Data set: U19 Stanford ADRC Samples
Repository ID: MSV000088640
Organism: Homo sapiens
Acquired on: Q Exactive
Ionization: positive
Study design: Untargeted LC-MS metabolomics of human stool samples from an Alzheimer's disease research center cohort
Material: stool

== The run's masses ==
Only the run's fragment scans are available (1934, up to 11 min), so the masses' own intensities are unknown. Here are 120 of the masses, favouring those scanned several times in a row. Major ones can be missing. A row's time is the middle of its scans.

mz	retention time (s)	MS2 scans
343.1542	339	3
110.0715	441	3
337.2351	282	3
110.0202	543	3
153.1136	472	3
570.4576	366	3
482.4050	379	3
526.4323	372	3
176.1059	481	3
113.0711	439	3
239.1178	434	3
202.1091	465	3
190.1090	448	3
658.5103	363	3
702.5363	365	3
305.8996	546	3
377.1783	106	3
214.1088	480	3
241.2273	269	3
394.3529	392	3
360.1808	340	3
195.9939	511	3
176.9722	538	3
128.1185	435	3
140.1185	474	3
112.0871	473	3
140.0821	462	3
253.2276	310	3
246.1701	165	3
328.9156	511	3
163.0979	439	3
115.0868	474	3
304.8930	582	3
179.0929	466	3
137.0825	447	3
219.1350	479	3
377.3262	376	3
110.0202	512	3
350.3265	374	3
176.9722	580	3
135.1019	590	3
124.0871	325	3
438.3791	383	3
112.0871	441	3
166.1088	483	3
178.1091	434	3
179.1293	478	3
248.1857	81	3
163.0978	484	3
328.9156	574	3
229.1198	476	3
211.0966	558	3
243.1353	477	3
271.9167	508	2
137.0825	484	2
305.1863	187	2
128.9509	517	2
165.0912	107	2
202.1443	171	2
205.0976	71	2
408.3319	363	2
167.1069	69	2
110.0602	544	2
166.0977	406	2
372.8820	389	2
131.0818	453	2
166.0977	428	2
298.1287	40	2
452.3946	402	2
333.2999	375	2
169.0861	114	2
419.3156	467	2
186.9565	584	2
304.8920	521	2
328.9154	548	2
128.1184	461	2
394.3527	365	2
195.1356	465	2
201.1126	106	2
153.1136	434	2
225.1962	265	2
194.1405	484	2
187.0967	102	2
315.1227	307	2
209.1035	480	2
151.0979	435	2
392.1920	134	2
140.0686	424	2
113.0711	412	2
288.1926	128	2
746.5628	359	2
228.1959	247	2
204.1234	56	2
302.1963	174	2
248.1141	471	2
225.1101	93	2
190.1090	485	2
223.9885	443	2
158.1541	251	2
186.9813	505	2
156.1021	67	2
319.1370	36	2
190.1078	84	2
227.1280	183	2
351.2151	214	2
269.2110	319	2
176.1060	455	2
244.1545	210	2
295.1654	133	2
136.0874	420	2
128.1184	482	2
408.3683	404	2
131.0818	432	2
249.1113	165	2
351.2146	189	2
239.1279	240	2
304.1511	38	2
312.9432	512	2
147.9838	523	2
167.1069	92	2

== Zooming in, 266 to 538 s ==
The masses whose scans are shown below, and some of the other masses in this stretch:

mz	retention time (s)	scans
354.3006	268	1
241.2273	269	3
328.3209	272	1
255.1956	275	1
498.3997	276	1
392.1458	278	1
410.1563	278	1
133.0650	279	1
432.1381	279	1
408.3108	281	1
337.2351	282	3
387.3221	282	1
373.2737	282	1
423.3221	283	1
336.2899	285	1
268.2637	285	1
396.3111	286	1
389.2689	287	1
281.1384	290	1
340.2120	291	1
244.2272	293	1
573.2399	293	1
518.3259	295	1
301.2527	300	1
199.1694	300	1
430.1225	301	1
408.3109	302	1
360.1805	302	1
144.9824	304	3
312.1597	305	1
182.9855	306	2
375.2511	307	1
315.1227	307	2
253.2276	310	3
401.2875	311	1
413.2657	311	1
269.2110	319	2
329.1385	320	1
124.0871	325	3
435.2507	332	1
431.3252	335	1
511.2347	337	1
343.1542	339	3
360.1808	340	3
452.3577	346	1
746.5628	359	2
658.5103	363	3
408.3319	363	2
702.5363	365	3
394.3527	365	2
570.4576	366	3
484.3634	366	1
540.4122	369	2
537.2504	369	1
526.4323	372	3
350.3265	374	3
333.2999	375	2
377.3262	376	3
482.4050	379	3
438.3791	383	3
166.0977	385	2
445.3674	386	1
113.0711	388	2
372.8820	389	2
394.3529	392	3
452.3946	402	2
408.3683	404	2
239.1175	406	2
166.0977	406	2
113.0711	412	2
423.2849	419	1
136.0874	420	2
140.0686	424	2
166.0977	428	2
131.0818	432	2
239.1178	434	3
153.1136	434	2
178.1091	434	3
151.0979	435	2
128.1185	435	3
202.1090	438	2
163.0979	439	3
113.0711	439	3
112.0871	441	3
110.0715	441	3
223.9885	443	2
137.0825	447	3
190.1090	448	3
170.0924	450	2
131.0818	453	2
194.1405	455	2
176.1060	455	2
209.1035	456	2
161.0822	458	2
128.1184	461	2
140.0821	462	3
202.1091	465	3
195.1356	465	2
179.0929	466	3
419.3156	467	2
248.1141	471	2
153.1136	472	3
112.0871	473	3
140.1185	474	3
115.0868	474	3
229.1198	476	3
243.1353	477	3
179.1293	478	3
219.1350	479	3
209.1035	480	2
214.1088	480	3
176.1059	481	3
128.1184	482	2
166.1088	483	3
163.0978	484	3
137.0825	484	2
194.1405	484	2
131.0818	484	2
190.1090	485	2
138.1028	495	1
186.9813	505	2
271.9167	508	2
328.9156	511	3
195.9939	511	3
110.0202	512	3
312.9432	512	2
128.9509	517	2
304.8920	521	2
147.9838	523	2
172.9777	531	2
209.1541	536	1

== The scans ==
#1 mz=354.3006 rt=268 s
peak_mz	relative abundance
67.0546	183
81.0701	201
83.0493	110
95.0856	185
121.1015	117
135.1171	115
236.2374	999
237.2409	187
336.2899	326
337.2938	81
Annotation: Likely formula C21H39NO3 ([M+H]+, ion C21H40NO3+). Estimated probability 0.90.
Annotated peaks:
  67.0546 C5H7+
  81.0701 C6H9+
  83.0493 C5H7O+
  95.0856 C7H11+
  121.1015 C9H13+
  135.1171 C10H15+
  236.2374 C16H30N+
  336.2899 C21H38NO2+ (loss of H2O)

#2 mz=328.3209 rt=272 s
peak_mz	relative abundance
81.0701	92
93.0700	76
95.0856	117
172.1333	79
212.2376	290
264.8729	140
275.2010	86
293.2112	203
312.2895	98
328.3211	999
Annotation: Tentative composition C20H42NO2+. This scan alone may not settle the call. Estimated probability 0.74.
Annotated peaks:
  81.0701 C6H9+
  93.0700 C7H9+
  95.0856 C7H11+
  172.1333 C9H18NO2+
  212.2376 C14H30N+
  312.2895 C19H38NO2+ (loss of CH4)
  328.3211 precursor

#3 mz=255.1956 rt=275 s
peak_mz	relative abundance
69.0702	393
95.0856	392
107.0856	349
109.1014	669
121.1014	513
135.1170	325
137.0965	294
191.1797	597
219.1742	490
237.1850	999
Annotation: Level 3: related to the [M+H]+ ion of 1-methyl-4-(6-methylhept-5-en-2-yl)-2,3-dioxabicyclo[2.2.2]oct-5-ene, CC(C)=CCCC(C)C12C=CC(C)(CC1)OO2, with +H2O (+18.0106 Da). (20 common, 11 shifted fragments) Ion formula C15H27O3+. The scaffold is a hypothesis.
Annotated peaks:
  69.0702 C5H9+
  95.0856 C7H11+
  107.0856 C8H11+
  109.1014 C8H13+
  121.1014 C9H13+
  135.1170 C10H15+
  137.0965 C9H13O+
  191.1797 C14H23+ (loss of CH2O2 + H2O)
  219.1742 C15H23O+ (loss of 2 H2O)
  237.1850 C15H25O2+ (loss of H2O)

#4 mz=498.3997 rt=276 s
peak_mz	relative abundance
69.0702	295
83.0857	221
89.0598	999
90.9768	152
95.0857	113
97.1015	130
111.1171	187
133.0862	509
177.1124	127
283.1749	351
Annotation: Likely formula C25H52O8 ([M+NH4]+, ion C25H56NO8+). Estimated probability 0.96.
Ranked candidates for C25H52O8 [M+NH4]+:
  CCCCCCCCCCCC(O)COCCOCCOCCOCCOCCOCCO (in silico): 0.08
  CCCCCCCCCCC(O)CCOCCOCCOCCOCCOCCOCCO (in silico): 0.05
  not listed: 0.87
Annotated peaks:
  69.0702 C5H9+
  83.0857 C6H11+
  89.0598 C4H9O2+
  95.0857 C7H11+
  97.1015 C7H13+
  111.1171 C8H15+
  133.0862 C6H13O3+
  177.1124 C8H17O4+
  283.1749 C12H27O7+

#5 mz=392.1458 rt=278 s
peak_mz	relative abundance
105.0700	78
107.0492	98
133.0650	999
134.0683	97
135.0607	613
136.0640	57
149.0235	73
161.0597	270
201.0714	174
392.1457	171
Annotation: Level 2: Ezetimibe | C24H21F2NO3 | [M+H-H2O]+ | c1cc(F)ccc1C(O)CCC1C(=O)N(c2ccc(F)cc2)C1c1ccc(O)cc1.
Annotated peaks:
  105.0700 C8H9+
  107.0492 C7H7O+
  133.0650 C9H9O+
  135.0607 C9H8F+
  161.0597 C10H9O2+
  201.0714 C13H10FO+
  392.1457 precursor

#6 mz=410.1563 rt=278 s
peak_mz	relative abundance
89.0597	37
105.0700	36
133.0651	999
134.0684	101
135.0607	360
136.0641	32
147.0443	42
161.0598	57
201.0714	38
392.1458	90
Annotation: Comes out with scan 5, and together they fit one molecule, C24H21F2NO3, as [M+H-H2O]+ there and [M+H]+ here. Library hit: Ezetimibe; C24H21F2NO3; [M+H]+; O=C1C(CCC(O)c2ccc(F)cc2)C(c2ccc(O)cc2)N1c1ccc(F)cc1. Belongs to Organoheterocyclic compounds / Lactams.
Annotated peaks:
  133.0651 C9H9O+
  135.0607 C9H8F+
  147.0443 C9H7O2+
  161.0598 C10H9O2+
  201.0714 C13H10FO+
  392.1458 C24H20F2NO2+ (loss of H2O)

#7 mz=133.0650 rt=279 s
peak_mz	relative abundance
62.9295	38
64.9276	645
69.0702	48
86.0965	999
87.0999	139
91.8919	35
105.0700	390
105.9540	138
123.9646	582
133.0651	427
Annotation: Precursor loses CO to 105.0700. Small ions: 105.0700 C8H9+, 86.0965 C5H12N+. No formula scored well. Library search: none.

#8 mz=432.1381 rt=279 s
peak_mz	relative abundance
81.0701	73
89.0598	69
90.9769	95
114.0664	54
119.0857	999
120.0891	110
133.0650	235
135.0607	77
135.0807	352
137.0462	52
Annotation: Tentatively Ezetimibe, O=C1C(CCC(O)c2ccc(F)cc2)C(c2ccc(O)cc2)N1c1ccc(F)cc1 (C24H21F2NO3, [M+Na]+). Estimated probability 0.70. Likely class: Lactams. Another ion of the same compound would help confirm this.
Annotated peaks:
  81.0701 C6H9+
  119.0857 C9H11+
  133.0650 C9H9O+
  135.0607 C9H8F+
  135.0807 C9H11O+

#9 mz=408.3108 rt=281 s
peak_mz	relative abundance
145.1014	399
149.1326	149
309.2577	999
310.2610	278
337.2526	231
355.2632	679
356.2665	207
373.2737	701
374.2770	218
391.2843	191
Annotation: C24H38O4, [M+NH4]+: 12-Ketolithocholic acid or an isomer (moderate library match). CC(CCC(=O)O)C1CCC2C3CCC4CC(O)CCC4(C)C3CC(=O)C12C. Class: Lipids and lipid-like molecules > Steroids and steroid derivatives.
Annotated peaks:
  145.1014 C11H13+
  149.1326 C11H17+
  309.2577 C23H33+
  337.2526 C24H33O+
  355.2632 C24H35O2+ (loss of 2 H2O + NH3)
  373.2737 C24H37O3+ (loss of H2O + NH3)
  391.2843 C24H39O4+ (loss of NH3)

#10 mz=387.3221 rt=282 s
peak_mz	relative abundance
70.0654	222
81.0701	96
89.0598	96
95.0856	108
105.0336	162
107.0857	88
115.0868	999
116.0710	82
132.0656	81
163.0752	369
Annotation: Tentatively 3-hydroxyhexadecanoyl ornithine, CCCCCCCCCCCCCC(O)CC(=O)NC(CCCN)C(=O)O or a related isomer (C21H42N2O4, [M+H]+). Estimated probability 0.54.
Ranked candidates for C21H42N2O4 [M+H]+:
  3-hydroxyhexadecanoyl ornithine, CCCCCCCCCCCCCC(O)CC(=O)NC(CCCN)C(=O)O: 0.20
  not listed: 0.80
Annotated peaks:
  70.0654 C4H8N+
  81.0701 C6H9+
  95.0856 C7H11+
  105.0336 C7H5O+
  107.0857 C8H11+
  115.0868 C5H11N2O+
  116.0710 C5H10NO2+
  132.0656 C5H10NO3+
  163.0752 C10H11O2+

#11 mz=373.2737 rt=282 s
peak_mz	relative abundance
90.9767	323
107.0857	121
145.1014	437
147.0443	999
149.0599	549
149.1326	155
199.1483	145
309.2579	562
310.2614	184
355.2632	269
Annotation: Comes out with scan 9, and together they fit one molecule, C24H38O4, as [M+NH4]+ there and [M+H-H2O]+ here. That would make the ion C24H37O3+.
Annotated peaks:
  107.0857 C8H11+
  145.1014 C11H13+
  147.0443 C9H7O2+
  149.0599 C9H9O2+
  149.1326 C11H17+
  199.1483 C15H19+
  309.2579 C23H33+ (loss of CH2O2 + H2O)
  355.2632 C24H35O2+ (loss of H2O)

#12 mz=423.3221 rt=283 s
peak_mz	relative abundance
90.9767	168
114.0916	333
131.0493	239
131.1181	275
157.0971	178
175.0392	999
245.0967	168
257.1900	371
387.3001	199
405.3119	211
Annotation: Tentative composition C24H43N2O4+. Estimated probability 0.60.
Ranked candidates for C24H42N2O4 [M+H]+:
  CC(C)C(=O)C(CN)NC(=O)C(CC(=O)C1CCCC(C2CCCCC2)C1)C(C)O: 0.08
  CC(CCC(=O)NN)C1CCC2C3C(O)CC4CC(O)CCC4(C)C3CC(O)C12C: 0.03
  not listed: 0.89
Annotated peaks:
  114.0916 C6H12NO+
  131.0493 C9H7O+
  131.1181 C6H15N2O+
  157.0971 C7H13N2O2+
  175.0392 C10H7O3+
  387.3001 C24H39N2O2+ (loss of 2 H2O)
  405.3119 C24H41N2O3+ (loss of H2O)

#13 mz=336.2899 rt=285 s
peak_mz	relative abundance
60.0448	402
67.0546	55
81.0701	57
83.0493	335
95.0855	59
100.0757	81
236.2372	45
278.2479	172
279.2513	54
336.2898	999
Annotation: Ion formula C21H38NO2+; adduct and structure open. Estimated probability 0.99.
Annotated peaks:
  60.0448 C2H6NO+
  67.0546 C5H7+
  81.0701 C6H9+
  83.0493 C5H7O+
  95.0855 C7H11+
  100.0757 C5H10NO+
  236.2372 C16H30N+
  278.2479 C18H32NO+ (loss of C3H6O)
  336.2898 precursor

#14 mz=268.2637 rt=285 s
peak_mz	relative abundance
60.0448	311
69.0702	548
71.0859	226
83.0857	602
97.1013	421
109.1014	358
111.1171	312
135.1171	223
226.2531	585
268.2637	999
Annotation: Ion formula C17H34NO+; adduct and structure open. Estimated probability 0.99.
Annotated peaks:
  60.0448 C2H6NO+
  69.0702 C5H9+
  71.0859 C5H11+
  83.0857 C6H11+
  97.1013 C7H13+
  109.1014 C8H13+
  111.1171 C8H15+
  135.1171 C10H15+
  226.2531 C15H32N+ (loss of C2H2O)
  268.2637 precursor

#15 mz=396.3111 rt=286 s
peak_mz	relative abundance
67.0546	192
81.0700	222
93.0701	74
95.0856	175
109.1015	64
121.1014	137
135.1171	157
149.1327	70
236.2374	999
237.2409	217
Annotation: Ion formula C23H42NO4+; adduct and structure open. Estimated probability 0.94. Likely class: Fatty Acyls.
Annotated peaks:
  67.0546 C5H7+
  81.0700 C6H9+
  93.0701 C7H9+
  95.0856 C7H11+
  109.1015 C8H13+
  121.1014 C9H13+
  135.1171 C10H15+
  149.1327 C11H17+
  236.2374 C16H30N+

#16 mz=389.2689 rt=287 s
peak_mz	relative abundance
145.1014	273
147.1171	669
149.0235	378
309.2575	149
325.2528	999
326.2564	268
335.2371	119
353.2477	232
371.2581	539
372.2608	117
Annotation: Ion formula C24H37O4+; adduct and structure open. Estimated probability 1.00.
Annotated peaks:
  145.1014 C11H13+
  147.1171 C11H15+
  149.0235 C8H5O3+
  309.2575 C23H33+ (loss of CH4O4)
  325.2528 C23H33O+ (loss of CH2O2 + H2O)
  335.2371 C24H31O+ (loss of 3 H2O)
  353.2477 C24H33O2+ (loss of 2 H2O)
  371.2581 C24H35O3+ (loss of H2O)

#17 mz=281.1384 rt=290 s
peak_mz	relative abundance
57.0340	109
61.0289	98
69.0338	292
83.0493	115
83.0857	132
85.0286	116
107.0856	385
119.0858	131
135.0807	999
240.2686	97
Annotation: Ion formula C15H21O5+; adduct and structure open. Estimated probability 1.00.
Ranked candidates for C15H22O6 [M+H-H2O]+:
  Cc1ccc(C2OC(CO)C(O)C(C(O)CO)O2)cc1C: 0.27
  Cc1ccc(C2OCC(O)C(C(O)C(O)CO)O2)cc1C: 0.09
  Cc1ccc(C2OCC(O)C(C(O)C(O)CO)O2)c(C)c1: 0.07
  not listed: 0.57
Annotated peaks:
  57.0340 C3H5O+
  61.0289 C2H5O2+
  69.0338 C4H5O+
  83.0493 C5H7O+
  83.0857 C6H11+
  85.0286 C4H5O2+
  107.0856 C8H11+
  119.0858 C9H11+
  135.0807 C9H11O+

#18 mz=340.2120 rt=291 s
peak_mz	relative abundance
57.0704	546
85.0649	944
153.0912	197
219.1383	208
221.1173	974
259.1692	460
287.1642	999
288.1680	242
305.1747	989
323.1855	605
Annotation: Likely formula C18H26O5 ([M+NH4]+, ion C18H30NO5+). Estimated probability 0.96.
Annotated peaks:
  57.0704 C4H9+
  85.0649 C5H9O+
  153.0912 C9H13O2+
  219.1383 C14H19O2+
  221.1173 C13H17O3+
  259.1692 C17H23O2+
  287.1642 C18H23O3+ (loss of 2 H2O + NH3)
  305.1747 C18H25O4+ (loss of H2O + NH3)
  323.1855 C18H27O5+ (loss of NH3)

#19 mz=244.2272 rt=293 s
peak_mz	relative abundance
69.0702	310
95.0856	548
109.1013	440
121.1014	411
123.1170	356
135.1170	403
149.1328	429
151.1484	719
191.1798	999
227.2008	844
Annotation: Ion formula C14H30NO2+; adduct and structure open. Estimated probability 1.00.
Annotated peaks:
  69.0702 C5H9+
  95.0856 C7H11+
  109.1013 C8H13+
  121.1014 C9H13+
  123.1170 C9H15+
  149.1328 C11H17+
  151.1484 C11H19+
  191.1798 C14H23+ (loss of 2 H2O + NH3)
  227.2008 C14H27O2+ (loss of NH3)

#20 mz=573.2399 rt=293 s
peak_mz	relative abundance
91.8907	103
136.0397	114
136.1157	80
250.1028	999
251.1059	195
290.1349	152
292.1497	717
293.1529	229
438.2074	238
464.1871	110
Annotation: Likely formula C33H33FN2O6 ([M+H]+, ion C33H34FN2O6+). Estimated probability 0.94.
Annotated peaks:
  250.1028 C17H13FN+
  290.1349 C20H17FN+
  292.1497 C20H19FN+

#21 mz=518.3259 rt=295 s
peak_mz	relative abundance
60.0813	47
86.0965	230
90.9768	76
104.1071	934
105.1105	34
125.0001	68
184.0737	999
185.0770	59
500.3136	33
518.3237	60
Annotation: [M+H]+ of LPC 18:3, C26H48NO7P (rule-based lipid annotation). Double-bond position and branching are not determined.
Annotated peaks:
  60.0813 C3H10N+
  86.0965 C5H12N+
  104.1071 C5H14NO+
  125.0001 C2H6O4P+
  184.0737 C5H15NO4P+
  518.3237 precursor

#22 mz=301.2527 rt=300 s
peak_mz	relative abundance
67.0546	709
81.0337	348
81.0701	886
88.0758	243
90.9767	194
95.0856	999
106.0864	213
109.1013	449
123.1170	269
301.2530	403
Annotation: Small ions: 123.1170 C9H15+, 109.1013 C8H13+, 95.0856 C7H11+, 88.0758 C4H10NO+, 81.0701 C6H9+, 81.0337 C5H5O+, 67.0546 C5H7+. No formula scored well. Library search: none.

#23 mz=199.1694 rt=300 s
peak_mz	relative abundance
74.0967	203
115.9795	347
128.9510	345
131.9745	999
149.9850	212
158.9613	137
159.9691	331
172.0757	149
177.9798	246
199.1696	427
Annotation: Tentative composition C12H23O2+. Possibly formed in the source. Much of the strong signal is not assigned to this ion.

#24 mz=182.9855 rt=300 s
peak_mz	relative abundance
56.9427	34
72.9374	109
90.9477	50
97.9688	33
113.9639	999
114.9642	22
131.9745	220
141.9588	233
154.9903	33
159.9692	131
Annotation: Likely inorganic or metal-containing ion. Estimated probability 0.80.

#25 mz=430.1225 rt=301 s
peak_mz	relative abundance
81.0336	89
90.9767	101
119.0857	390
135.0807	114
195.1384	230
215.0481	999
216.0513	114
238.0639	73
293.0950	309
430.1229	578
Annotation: Tentative composition C24H19F2NNaO3+. Estimated probability 0.60.
Annotated peaks:
  81.0336 C5H5O+
  119.0857 C9H11+
  135.0807 C9H11O+
  215.0481 C11H9FNaO2+
  430.1229 precursor

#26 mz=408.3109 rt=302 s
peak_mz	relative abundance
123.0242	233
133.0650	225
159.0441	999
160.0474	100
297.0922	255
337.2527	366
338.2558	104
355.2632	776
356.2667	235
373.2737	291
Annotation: Tentatively 3a,7k-chenodeoxy-cholic-acid, CC(CCC(=O)O)C1CCC2C3C(=O)CC4CC(O)CCC4(C)C3CCC12C or a related isomer (C24H38O4, [M+NH4]+). Estimated probability 0.58. Likely class: Steroids and steroid derivatives.
Ranked candidates for C24H38O4 [M+NH4]+:
  3a,7k-chenodeoxy-cholic-acid, CC(CCC(=O)O)C1CCC2C3C(=O)CC4CC(O)CCC4(C)C3CCC12C: 0.46
  Apocholic acid, CC(CCC(=O)O)C1CCC2=C3CCC4CC(O)CCC4(C)C3CC(O)C21C: 0.24
  CC(CCC(=O)O)C1CCC2C3CC(=O)C4CC(O)CCC4(C)C3CCC12C: 0.09
  not listed: 0.21
Annotated peaks:
  133.0650 C9H9O+
  159.0441 C10H7O2+
  337.2527 C24H33O+
  355.2632 C24H35O2+ (loss of 2 H2O + NH3)
  373.2737 C24H37O3+ (loss of H2O + NH3)

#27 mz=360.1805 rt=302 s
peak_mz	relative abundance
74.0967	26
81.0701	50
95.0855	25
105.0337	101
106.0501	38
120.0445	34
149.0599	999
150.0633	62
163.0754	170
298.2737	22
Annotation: Tentative composition C20H26NO5+. Estimated probability 0.53.
Annotated peaks:
  81.0701 C6H9+
  105.0337 C7H5O+
  149.0599 C9H9O2+
  163.0754 C10H11O2+

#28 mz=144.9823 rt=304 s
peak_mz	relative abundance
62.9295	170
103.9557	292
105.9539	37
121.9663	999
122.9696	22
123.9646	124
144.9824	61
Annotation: Likely inorganic or metal-containing ion. Estimated probability 0.80.

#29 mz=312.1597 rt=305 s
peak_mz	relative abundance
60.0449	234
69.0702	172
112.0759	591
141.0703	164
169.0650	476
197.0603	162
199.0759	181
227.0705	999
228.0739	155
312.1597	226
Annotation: Likely Piperettine, O=C(C=CC=CC=Cc1ccc2c(c1)OCO2)N1CCCCC1 (C19H21NO3, [M+H]+). Estimated probability 0.71. Likely class: Benzodioxoles.
Ranked candidates for C19H21NO3 [M+H]+:
  Piperettine, O=C(C=CC=CC=Cc1ccc2c(c1)OCO2)N1CCCCC1: 0.71
  not listed: 0.29
Annotated peaks:
  60.0449 C2H6NO+
  69.0702 C5H9+
  112.0759 C6H10NO+ (piece *C(=O)N1CCCCC1)
  141.0703 C11H9+
  169.0650 C12H9O+
  197.0603 C13H9O2+
  199.0759 C13H11O2+ (piece *C=CC=CC=Cc1ccc2c(c1)OCO2)
  227.0705 C14H11O3+ (piece *C(=O)C=CC=CC=Cc1ccc2c(c1)OCO2)
  312.1597 precursor

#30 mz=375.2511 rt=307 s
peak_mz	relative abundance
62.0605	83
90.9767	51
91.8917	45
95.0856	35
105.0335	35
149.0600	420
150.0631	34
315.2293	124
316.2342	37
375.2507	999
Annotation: Likely formula C21H36O4 ([M+Na]+, ion C21H36NaO4+). Estimated probability 0.81.
Annotated peaks:
  95.0856 C7H11+
  105.0335 C7H5O+
  149.0600 C9H9O2+
  315.2293 C19H32NaO2+ (loss of C2H4O2)
  375.2507 precursor

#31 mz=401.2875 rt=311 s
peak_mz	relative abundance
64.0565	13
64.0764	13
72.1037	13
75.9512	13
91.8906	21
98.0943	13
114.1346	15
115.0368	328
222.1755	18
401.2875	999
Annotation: No formula scored well. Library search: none.

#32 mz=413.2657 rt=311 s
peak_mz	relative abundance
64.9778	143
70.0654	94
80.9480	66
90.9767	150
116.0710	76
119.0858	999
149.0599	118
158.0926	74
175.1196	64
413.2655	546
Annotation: Tentatively 7alpha-hydroxy-3-oxo-5beta-cholan-24-oate, CC(CCC(=O)O)C1CCC2C3C(O)CC4CC(=O)CCC4(C)C3CCC12C or a related isomer (C24H38O4, [M+Na]+). This scan alone may not settle the call. Estimated probability 0.53.
Ranked candidates for C24H38O4 [M+Na]+:
  7alpha-hydroxy-3-oxo-5beta-cholan-24-oate, CC(CCC(=O)O)C1CCC2C3C(O)CC4CC(=O)CCC4(C)C3CCC12C: 0.19
  CC(CCC(=O)O)C1CCC2C3CC(=O)C4CC(O)CCC4(C)C3CCC12C: 0.12
  Apocholic acid, CC(CCC(=O)O)C1CCC2=C3CCC4CC(O)CCC4(C)C3CC(O)C21C: 0.10
  3beta-Hydroxy-11-oxo-5beta-cholan-24-oic Acid, CC(CCC(=O)O)C1CCC2C3CCC4CC(O)CCC4(C)C3C(=O)CC12C: 0.05
  not listed: 0.54
Annotated peaks:
  119.0858 C9H11+
  149.0599 C9H9O2+
  413.2655 precursor

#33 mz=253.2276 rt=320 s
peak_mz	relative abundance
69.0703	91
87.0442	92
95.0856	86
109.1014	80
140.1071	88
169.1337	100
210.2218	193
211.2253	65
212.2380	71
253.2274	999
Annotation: Tentative composition C15H29N2O+. This scan alone may not settle the call. Estimated probability 0.87.
Annotated peaks:
  69.0703 C5H9+
  95.0856 C7H11+
  109.1014 C8H13+
  140.1071 C8H14NO+
  169.1337 C9H17N2O+ (loss of C6H12)
  210.2218 C14H28N+ (loss of HNCO)
  253.2274 precursor

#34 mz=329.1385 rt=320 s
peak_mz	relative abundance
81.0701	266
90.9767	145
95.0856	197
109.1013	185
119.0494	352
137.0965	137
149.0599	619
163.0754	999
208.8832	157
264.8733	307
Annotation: Likely formula C19H20O5 ([M+H]+, ion C19H21O5+). Estimated probability 0.89.
Ranked candidates for C19H20O5 [M+H]+:
  2-(2-benzoyloxyethoxy)ethyl 4-methylbenzoate, Cc1ccc(C(=O)OCCOCCOC(=O)c2ccccc2)cc1: 0.17
  not listed: 0.83
Annotated peaks:
  81.0701 C6H9+
  95.0856 C7H11+
  109.1013 C8H13+
  119.0494 C8H7O+
  137.0965 C9H13O+
  149.0599 C9H9O2+
  163.0754 C10H11O2+

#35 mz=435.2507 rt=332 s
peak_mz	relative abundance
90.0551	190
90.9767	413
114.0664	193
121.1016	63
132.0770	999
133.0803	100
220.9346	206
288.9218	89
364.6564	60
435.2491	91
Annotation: Ion formula C23H40KO5+; adduct and structure open. Another ion of the same compound would help confirm this.

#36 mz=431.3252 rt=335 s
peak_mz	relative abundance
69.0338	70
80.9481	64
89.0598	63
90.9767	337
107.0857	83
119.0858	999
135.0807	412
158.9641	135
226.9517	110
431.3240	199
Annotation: Small ions: 135.0807 C9H11O+, 119.0858 C9H11+, 107.0857 C8H11+, 89.0598 C4H9O2+, 69.0338 C4H5O+. No formula scored well. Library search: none.

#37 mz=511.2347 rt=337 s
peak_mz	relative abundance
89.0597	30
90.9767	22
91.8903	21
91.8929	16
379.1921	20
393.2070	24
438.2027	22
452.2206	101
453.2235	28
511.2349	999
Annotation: Precursor loses C5H8O4 to 379.1921. Small ions: 89.0597 C4H9O2+. No formula scored well. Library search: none.

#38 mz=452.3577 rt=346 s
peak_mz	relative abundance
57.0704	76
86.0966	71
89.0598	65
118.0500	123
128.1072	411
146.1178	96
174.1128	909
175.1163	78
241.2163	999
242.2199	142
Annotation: Ion formula C23H50NO7+; adduct and structure open. This scan alone may not settle the call. Estimated probability 0.91.
Annotated peaks:
  57.0704 C4H9+
  89.0598 C4H9O2+
  174.1128 C8H16NO3+
  241.2163 C15H29O2+

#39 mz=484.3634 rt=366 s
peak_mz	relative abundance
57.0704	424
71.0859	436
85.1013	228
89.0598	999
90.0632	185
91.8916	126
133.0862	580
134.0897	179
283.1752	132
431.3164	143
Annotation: Likely formula C27H46O6 ([M+NH4]+, ion C27H50NO6+). Estimated probability 0.75.
Annotated peaks:
  57.0704 C4H9+
  71.0859 C5H11+
  85.1013 C6H13+
  431.3164 C27H43O4+ (loss of 2 H2O + NH3)

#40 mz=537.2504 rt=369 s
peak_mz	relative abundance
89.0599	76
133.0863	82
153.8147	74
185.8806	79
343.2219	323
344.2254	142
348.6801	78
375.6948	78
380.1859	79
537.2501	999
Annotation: Small ions: 133.0863 C6H13O3+, 89.0599 C4H9O2+. No formula scored well. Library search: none.

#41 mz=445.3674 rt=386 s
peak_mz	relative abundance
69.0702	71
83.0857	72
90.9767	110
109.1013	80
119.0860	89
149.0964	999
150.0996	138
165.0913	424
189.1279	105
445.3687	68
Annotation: Likely formula C29H48O3 ([M+H]+, ion C29H49O3+). Estimated probability 0.75.
Ranked candidates for C29H48O3 [M+H]+:
  Cc1c(C)c2c(c(C)c1O)CC(=O)C(C)(CCCC(C)CCCC(C)CCCC(C)C)O2: 0.06
  Cc1c(C)c2c(c(C)c1O)CCC(C)(CCCC(C)CCCC(C)CCCC(C)C=O)O2 (in silico): 0.03
  Cc1c(C)c2c(c(C)c1O)CCC(C)(C(=O)CCC(C)CCCC(C)CCCC(C)C)O2 (in silico): 0.03
  not listed: 0.88
Annotated peaks:
  69.0702 C5H9+
  83.0857 C6H11+
  109.1013 C8H13+
  119.0860 C9H11+
  149.0964 C10H13O+
  165.0913 C10H13O2+
  189.1279 C13H17O+
  445.3687 precursor

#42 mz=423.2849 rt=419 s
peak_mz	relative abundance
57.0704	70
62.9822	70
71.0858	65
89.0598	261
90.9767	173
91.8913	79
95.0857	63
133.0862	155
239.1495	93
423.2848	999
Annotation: Small ions: 133.0862 C6H13O3+, 95.0857 C7H11+, 89.0598 C4H9O2+, 71.0858 C5H11+, 57.0704 C4H9+. No formula scored well. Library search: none.

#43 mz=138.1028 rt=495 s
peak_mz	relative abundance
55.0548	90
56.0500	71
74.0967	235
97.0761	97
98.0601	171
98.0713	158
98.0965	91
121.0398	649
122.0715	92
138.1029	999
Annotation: Ion formula C7H12N3+; adduct and structure open. This scan alone may not settle the call.

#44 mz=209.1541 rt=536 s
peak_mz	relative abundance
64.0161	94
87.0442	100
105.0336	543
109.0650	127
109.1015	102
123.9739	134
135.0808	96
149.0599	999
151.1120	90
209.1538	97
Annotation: Tentative composition C13H21O2+. Much of the strong signal is not assigned to this ion.

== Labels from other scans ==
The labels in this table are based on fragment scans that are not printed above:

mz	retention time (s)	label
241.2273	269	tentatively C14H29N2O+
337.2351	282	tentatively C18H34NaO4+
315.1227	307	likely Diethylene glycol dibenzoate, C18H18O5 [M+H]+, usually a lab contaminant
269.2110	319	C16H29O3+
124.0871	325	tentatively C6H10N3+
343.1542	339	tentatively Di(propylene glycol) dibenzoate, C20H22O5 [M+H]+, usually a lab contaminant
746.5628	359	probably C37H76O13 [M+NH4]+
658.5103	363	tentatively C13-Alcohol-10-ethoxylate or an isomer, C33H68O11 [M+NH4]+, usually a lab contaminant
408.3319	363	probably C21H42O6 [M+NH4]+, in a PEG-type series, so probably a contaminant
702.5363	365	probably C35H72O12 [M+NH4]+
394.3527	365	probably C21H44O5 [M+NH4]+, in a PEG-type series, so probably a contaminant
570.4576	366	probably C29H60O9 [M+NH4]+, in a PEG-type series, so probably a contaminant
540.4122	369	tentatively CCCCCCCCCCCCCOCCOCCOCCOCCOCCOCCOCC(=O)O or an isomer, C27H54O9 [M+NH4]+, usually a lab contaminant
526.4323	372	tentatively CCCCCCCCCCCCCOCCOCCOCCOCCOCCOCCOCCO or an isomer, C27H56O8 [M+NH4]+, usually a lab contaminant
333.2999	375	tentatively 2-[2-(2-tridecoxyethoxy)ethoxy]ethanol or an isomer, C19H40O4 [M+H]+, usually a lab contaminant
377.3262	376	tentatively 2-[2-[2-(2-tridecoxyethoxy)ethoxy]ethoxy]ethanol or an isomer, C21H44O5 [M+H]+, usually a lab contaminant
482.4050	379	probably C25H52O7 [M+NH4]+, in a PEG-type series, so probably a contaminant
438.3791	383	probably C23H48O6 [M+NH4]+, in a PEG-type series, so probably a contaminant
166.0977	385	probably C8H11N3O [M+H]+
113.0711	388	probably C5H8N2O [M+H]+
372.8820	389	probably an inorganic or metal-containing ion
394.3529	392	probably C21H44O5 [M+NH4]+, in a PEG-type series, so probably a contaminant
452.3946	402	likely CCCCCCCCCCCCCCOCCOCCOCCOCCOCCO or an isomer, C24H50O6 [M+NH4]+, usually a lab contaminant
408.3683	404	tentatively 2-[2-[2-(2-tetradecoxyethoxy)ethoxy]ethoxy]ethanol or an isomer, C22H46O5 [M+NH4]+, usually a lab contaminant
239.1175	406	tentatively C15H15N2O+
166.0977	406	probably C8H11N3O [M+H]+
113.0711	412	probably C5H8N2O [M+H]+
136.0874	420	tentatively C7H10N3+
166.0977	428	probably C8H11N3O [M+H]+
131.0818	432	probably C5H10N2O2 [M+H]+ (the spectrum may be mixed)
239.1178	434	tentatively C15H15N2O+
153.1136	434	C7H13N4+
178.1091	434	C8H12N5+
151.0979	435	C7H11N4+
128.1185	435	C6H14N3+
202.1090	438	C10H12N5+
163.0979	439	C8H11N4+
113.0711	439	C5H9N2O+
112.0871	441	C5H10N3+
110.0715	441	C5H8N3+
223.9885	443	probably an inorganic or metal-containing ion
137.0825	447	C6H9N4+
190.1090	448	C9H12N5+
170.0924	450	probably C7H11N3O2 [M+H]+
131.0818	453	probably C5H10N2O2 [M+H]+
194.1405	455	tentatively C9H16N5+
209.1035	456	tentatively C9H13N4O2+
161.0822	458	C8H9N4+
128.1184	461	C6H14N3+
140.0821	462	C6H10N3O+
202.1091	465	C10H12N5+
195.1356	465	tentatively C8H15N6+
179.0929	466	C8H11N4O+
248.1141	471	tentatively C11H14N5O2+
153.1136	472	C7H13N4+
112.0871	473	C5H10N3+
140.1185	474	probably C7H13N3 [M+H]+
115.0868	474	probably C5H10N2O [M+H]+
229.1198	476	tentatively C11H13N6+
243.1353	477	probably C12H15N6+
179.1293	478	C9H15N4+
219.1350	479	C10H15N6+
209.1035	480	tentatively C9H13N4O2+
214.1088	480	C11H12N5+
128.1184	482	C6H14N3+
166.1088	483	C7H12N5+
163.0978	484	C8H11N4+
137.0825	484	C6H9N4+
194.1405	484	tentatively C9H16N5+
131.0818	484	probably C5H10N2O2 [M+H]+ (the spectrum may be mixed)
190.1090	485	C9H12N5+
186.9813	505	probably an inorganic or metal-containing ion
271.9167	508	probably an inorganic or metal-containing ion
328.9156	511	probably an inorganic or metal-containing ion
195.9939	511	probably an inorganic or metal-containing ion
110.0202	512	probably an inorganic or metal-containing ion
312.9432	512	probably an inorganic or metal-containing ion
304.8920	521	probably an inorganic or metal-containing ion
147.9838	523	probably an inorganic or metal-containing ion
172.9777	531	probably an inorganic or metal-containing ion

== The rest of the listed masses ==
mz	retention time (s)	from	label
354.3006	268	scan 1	probably C21H39NO3 [M+H]+
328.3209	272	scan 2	tentatively C20H42NO2+
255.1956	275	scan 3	C15H27O3+
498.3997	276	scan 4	probably C25H52O8 [M+NH4]+
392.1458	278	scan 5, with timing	probably [M+H-H2O]+ of the molecule that gives 410.1563 (putatively Ezetimibe)
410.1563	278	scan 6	putatively Ezetimibe, C24H21F2NO3 [M+H]+
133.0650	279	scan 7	unassigned
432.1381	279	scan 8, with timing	probably [M+Na]+ of the molecule that gives 410.1563 (putatively Ezetimibe)
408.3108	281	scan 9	tentatively 12-Ketolithocholic acid or an isomer, C24H38O4 [M+NH4]+
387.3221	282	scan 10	tentatively 3-hydroxyhexadecanoyl ornithine or an isomer, C21H42N2O4 [M+H]+
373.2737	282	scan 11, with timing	probably [M+H-H2O]+ of the molecule that gives 408.3108 (tentatively 12-Ketolithocholic acid or an isomer)
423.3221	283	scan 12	tentatively C24H43N2O4+
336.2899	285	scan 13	C21H38NO2+
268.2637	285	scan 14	C17H34NO+
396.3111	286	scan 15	C23H42NO4+
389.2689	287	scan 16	C24H37O4+
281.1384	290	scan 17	C15H21O5+
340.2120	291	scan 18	probably C18H26O5 [M+NH4]+
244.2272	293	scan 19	C14H30NO2+
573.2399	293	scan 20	probably C33H33FN2O6 [M+H]+
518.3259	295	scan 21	LPC 18:3, C26H48NO7P [M+H]+
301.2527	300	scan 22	unassigned
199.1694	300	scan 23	tentatively C12H23O2+ (the spectrum may be mixed)
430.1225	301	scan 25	tentatively C24H19F2NNaO3+
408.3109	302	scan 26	tentatively 3a,7k-chenodeoxy-cholic-acid or an isomer, C24H38O4 [M+NH4]+
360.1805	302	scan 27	tentatively C20H26NO5+
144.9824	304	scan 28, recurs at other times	probably an inorganic or metal-containing ion (perhaps background, or a peak's tail)
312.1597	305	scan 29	likely Piperettine, C19H21NO3 [M+H]+
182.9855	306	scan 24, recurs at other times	probably an inorganic or metal-containing ion (perhaps background, or a peak's tail)
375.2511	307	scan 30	probably C21H36O4 [M+Na]+
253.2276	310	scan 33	tentatively C15H29N2O+
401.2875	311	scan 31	unassigned
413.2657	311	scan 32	tentatively 7alpha-hydroxy-3-oxo-5beta-cholan-24-oate or an isomer, C24H38O4 [M+Na]+
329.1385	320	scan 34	probably C19H20O5 [M+H]+
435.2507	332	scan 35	probably C23H40KO5+
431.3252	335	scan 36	unassigned
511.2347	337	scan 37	unassigned
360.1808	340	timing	probably [M+NH4]+ of the molecule that gives 343.1542 (tentatively Di(propylene glycol) dibenzoate), usually a lab contaminant
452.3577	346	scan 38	probably C23H50NO7+, in a PEG-type series, so probably a contaminant
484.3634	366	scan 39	probably C27H46O6 [M+NH4]+
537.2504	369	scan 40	unassigned
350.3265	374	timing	probably [M+NH4]+ of the molecule that gives 333.2999 (tentatively 2-[2-(2-tridecoxyethoxy)ethoxy]ethanol or an isomer), usually a lab contaminant
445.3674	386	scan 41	probably C29H48O3 [M+H]+
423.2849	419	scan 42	unassigned
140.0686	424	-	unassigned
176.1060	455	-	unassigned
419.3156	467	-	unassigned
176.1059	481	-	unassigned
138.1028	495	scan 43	probably C7H12N3+
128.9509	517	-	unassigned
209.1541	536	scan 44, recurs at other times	tentatively C13H21O2+ (the spectrum may be mixed) (perhaps background, or a peak's tail)

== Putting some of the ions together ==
- At 278 s, 3 masses probably come from one molecule, putatively Ezetimibe (C24H21F2NO3): 410.1563 [M+H]+, 432.1381 [M+Na]+ and 392.1458 [M+H-H2O]+.
- At 281 s, 2 masses probably come from one molecule, tentatively 12-Ketolithocholic acid or an isomer (C24H38O4): 408.3108 [M+NH4]+ and 373.2737 [M+H-H2O]+.
- At 339 s, 2 masses probably come from one molecule, tentatively Di(propylene glycol) dibenzoate (C20H22O5), usually a lab contaminant: 343.1542 [M+H]+ and 360.1808 [M+NH4]+.
- At 375 s, 2 masses probably come from one molecule, tentatively 2-[2-(2-tridecoxyethoxy)ethoxy]ethanol or an isomer (C19H40O4), usually a lab contaminant: 333.2999 [M+H]+ and 350.3265 [M+NH4]+.